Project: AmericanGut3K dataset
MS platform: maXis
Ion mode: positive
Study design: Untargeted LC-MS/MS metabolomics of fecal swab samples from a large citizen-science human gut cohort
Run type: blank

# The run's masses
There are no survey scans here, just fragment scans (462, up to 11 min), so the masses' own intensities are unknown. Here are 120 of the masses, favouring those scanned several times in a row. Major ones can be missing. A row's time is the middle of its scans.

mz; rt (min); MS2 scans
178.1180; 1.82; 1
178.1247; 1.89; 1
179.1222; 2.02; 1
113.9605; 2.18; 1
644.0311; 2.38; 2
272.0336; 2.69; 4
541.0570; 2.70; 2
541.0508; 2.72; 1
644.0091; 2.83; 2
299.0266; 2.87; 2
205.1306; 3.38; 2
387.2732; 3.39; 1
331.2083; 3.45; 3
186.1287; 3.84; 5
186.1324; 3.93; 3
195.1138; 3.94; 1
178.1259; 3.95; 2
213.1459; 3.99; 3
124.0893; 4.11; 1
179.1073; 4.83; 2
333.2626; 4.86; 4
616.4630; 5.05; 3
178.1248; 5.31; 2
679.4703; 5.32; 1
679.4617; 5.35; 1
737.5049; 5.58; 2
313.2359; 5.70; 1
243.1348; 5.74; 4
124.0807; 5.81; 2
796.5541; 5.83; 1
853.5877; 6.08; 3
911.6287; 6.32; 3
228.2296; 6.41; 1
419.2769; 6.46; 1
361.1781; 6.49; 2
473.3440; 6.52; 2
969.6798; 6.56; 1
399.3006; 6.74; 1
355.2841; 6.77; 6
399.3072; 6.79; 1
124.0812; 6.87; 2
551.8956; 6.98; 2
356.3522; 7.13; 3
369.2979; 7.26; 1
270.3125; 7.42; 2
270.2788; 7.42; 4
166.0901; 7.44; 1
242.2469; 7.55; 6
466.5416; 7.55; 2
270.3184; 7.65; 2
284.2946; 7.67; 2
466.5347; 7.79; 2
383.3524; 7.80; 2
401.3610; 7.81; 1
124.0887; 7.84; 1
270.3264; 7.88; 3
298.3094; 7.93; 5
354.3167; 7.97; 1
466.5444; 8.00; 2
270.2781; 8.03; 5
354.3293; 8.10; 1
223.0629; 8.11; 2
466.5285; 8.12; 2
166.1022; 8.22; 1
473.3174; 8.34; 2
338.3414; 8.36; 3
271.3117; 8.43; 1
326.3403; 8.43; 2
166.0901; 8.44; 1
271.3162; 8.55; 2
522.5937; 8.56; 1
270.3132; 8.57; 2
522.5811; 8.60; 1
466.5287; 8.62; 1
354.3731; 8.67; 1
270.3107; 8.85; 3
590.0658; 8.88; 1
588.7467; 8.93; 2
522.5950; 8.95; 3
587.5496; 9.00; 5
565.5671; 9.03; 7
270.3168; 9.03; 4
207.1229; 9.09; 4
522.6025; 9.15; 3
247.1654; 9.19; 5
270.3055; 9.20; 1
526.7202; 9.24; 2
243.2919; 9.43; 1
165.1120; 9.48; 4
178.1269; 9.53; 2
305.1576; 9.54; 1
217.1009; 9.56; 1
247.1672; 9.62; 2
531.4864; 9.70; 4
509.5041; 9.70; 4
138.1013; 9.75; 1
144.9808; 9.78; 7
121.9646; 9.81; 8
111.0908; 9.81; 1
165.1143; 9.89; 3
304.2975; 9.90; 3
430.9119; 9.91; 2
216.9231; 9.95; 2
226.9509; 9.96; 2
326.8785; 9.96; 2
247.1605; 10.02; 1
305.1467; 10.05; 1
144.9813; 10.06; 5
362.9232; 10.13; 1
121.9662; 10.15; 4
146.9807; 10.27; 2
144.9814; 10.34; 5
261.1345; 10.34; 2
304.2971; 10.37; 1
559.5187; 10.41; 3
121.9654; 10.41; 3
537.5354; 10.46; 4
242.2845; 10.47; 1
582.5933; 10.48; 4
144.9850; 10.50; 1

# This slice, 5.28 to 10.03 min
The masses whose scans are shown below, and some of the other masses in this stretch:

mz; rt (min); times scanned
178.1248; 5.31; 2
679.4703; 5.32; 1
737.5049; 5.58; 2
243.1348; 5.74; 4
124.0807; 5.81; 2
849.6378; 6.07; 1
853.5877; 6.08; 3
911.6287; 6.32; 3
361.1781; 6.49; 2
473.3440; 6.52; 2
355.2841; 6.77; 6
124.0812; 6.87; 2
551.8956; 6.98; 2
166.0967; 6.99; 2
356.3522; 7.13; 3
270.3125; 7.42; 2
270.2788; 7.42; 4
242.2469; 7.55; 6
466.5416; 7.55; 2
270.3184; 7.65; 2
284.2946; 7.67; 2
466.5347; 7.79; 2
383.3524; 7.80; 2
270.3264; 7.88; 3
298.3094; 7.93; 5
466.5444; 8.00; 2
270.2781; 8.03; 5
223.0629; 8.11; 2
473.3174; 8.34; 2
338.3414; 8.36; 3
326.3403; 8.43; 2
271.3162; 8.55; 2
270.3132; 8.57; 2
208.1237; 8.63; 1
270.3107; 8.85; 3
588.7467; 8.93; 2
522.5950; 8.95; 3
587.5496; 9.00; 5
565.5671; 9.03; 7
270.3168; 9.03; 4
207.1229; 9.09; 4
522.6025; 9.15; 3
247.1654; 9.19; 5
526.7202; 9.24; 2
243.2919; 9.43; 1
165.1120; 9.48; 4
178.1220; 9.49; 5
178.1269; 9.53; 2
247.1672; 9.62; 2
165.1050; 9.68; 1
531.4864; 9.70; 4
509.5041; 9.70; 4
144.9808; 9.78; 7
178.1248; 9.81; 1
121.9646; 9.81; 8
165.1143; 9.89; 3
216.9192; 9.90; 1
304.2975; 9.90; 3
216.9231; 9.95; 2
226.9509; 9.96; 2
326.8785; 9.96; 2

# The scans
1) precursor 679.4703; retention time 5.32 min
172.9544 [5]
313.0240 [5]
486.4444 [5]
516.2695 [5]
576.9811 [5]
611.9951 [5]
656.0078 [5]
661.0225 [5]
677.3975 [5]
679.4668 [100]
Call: Best ion formula, uncertain: C44H64NaO4+. This ion alone may not settle the call.

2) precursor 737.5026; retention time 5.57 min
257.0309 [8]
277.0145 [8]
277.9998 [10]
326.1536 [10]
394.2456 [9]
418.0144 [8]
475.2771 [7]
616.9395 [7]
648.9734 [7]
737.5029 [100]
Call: Best ion formula, uncertain: C36H74NaO13+. This ion alone may not settle the call.

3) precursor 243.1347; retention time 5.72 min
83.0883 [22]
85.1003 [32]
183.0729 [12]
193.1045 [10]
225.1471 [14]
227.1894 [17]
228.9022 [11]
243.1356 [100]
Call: Best ion formula, uncertain: C14H20NaO2+. This scan alone may not settle the call.

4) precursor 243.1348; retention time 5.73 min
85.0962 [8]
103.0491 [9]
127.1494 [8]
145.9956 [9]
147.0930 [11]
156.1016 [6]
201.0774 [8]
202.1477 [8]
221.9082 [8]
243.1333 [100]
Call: Best ion formula, uncertain: C14H20NaO2+. This scan alone may not settle the call.

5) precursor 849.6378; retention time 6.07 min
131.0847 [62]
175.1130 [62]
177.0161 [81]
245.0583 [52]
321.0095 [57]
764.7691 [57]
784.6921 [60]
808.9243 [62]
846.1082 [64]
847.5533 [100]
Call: Best ion formula, uncertain: C42H90NO15+. The selected precursor is its M+1 isotope peak.

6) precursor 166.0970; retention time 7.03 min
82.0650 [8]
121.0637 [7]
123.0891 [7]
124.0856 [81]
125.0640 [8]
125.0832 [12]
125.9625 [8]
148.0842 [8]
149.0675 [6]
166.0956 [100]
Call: Neutral losses: C2H2O to 124.0856. Fragments with one fitting formula: 82.0650 C5H8N+.

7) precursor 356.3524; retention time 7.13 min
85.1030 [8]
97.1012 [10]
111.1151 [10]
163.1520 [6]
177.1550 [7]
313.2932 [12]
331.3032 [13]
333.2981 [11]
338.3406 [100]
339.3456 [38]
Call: Best ion formula, uncertain: C22H46NO2+. This scan alone may not settle the call. Estimated probability 0.80.

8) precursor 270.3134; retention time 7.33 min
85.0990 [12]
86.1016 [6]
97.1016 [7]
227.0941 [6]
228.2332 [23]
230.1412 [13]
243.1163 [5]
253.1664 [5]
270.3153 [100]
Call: Best ion formula, uncertain: C18H40N+. This scan alone may not settle the call.

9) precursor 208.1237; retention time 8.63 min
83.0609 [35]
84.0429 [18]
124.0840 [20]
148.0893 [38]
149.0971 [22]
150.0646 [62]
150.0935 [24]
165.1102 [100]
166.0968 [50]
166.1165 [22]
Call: Unassigned.

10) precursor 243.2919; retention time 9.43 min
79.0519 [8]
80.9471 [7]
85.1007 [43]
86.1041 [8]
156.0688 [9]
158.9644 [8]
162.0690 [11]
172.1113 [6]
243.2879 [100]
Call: Unknown.

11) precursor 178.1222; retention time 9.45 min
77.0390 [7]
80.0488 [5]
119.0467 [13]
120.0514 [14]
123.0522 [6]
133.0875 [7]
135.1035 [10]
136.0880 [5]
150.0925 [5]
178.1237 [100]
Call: C11H16NO+; most likely C11H15NO as [M+H]+. No structure assigned. Estimated probability 0.74.

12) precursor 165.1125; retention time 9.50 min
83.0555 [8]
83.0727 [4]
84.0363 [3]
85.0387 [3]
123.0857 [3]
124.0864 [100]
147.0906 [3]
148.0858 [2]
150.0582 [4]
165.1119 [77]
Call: The ion is C8H13N4+. This scan alone may not settle the call. Estimated probability 0.91.

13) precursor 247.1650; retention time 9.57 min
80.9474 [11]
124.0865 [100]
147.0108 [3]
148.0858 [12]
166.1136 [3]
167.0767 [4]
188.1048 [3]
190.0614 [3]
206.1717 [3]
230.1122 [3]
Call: Best ion formula, uncertain: C12H19N6+. This scan alone may not settle the call. Estimated probability 0.77.

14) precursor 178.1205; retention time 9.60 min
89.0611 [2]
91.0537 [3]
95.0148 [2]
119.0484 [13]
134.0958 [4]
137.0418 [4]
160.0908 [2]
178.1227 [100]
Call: Fragments with one fitting formula: 134.0958 C9H12N+, 91.0537 C7H7+.

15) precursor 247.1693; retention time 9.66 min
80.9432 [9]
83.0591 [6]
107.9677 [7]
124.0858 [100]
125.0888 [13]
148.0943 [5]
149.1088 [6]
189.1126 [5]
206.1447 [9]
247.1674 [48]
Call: Best ion formula, uncertain: C16H23O2+. This scan alone may not settle the call. Some main peaks are unassigned, so the spectrum may be mixed.

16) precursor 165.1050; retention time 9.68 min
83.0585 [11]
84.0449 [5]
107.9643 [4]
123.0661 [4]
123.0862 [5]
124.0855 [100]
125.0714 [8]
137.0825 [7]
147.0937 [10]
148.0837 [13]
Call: Neutral losses: H2O to 147.0937.

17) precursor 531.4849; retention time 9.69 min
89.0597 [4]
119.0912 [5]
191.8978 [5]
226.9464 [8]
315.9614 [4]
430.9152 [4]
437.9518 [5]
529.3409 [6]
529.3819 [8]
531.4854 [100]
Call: Best ion formula, uncertain: C32H64N2NaO2+. This ion alone may not settle the call.

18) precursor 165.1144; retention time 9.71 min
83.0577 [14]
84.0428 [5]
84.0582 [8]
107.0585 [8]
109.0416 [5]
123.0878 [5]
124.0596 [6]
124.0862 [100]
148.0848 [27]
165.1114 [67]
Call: Ranked ion formulas (unconfirmed): C8H13N4+ 0.31. Fragments with one fitting formula: 124.0862 C6H10N3+.

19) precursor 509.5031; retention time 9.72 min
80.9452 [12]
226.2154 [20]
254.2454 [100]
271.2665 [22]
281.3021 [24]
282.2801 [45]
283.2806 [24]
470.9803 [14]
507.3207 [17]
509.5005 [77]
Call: Best ion formula, uncertain: C32H65N2O2+. This scan alone may not settle the call.

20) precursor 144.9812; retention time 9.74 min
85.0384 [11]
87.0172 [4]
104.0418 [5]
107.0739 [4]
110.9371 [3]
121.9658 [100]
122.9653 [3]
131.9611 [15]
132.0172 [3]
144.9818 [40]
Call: Likely inorganic or metal-containing ion. Estimated probability 0.80.

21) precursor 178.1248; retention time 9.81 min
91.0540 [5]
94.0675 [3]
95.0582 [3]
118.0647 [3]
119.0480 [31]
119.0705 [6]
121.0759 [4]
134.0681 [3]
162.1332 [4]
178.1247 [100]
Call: Not annotated.

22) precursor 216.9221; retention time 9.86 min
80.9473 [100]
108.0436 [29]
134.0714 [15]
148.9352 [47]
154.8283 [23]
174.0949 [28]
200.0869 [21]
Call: Reads as salt cluster ion (C2O2ClF3Na3+). This scan alone may not settle the call. Estimated probability 0.92.

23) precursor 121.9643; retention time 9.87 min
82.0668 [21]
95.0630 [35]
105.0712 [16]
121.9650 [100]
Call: Likely inorganic or metal-containing ion. This scan alone may not settle the call. Estimated probability 0.67.

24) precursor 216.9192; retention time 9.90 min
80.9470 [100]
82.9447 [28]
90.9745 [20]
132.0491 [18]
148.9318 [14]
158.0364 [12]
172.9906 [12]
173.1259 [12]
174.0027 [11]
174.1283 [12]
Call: Likely inorganic or metal-containing ion. This scan alone may not settle the call. Estimated probability 0.67.

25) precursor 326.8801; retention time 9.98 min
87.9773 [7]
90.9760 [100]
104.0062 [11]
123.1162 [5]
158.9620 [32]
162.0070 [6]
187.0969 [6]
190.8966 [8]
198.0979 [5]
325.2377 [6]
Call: Likely inorganic or metal-containing ion. This scan alone may not settle the call. Estimated probability 0.72.

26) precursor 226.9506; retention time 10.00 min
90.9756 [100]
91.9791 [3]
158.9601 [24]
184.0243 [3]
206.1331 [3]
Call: Likely salt cluster ion. This scan alone may not settle the call. Estimated probability 0.95.

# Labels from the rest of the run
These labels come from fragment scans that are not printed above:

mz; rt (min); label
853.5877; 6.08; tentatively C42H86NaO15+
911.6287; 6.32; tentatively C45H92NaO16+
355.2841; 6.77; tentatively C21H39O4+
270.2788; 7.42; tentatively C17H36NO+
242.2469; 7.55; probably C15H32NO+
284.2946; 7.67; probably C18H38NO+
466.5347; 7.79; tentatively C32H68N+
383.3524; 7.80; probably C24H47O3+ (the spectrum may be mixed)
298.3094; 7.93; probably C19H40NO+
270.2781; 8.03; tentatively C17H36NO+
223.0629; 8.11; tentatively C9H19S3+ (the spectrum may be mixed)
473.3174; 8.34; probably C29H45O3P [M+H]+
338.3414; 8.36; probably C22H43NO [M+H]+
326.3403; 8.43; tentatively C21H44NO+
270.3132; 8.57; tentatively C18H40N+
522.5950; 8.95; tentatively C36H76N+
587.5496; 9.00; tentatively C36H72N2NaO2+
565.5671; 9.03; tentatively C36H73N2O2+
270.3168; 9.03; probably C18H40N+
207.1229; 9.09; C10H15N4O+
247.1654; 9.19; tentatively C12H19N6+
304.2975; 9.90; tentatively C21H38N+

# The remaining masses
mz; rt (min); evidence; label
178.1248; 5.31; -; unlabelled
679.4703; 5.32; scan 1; tentatively C44H64NaO4+
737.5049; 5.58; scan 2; tentatively C36H74NaO13+
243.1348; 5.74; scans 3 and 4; tentatively C14H20NaO2+
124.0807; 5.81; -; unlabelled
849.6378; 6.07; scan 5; perhaps an isotope peak of C42H90NO15+
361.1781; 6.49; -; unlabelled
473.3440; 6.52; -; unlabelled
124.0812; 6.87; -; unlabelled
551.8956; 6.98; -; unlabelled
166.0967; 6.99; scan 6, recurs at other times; unlabelled (perhaps background, or a peak's tail)
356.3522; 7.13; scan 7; tentatively C22H46NO2+
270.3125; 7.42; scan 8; tentatively C18H40N+
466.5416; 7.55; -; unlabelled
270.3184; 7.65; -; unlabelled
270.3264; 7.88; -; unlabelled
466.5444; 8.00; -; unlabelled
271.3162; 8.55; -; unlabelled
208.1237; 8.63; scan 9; unlabelled
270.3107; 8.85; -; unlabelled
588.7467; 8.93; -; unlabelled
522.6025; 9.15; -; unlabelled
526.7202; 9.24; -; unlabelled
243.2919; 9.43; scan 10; unlabelled
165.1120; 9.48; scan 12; probably C8H13N4+
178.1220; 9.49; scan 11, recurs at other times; probably C11H15NO [M+H]+ (perhaps background, or a peak's tail)
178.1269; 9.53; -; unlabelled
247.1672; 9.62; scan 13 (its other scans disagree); tentatively C12H19N6+
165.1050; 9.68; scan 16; unlabelled
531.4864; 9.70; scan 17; tentatively C32H64N2NaO2+
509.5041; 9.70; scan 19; tentatively C32H65N2O2+
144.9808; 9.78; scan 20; probably an inorganic or metal-containing ion
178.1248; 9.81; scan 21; unlabelled
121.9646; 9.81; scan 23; probably an inorganic or metal-containing ion
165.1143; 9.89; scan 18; unlabelled
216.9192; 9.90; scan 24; probably an inorganic or metal-containing ion
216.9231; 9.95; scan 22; probably a salt cluster ion
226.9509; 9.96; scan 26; probably a salt cluster ion
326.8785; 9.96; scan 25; probably an inorganic or metal-containing ion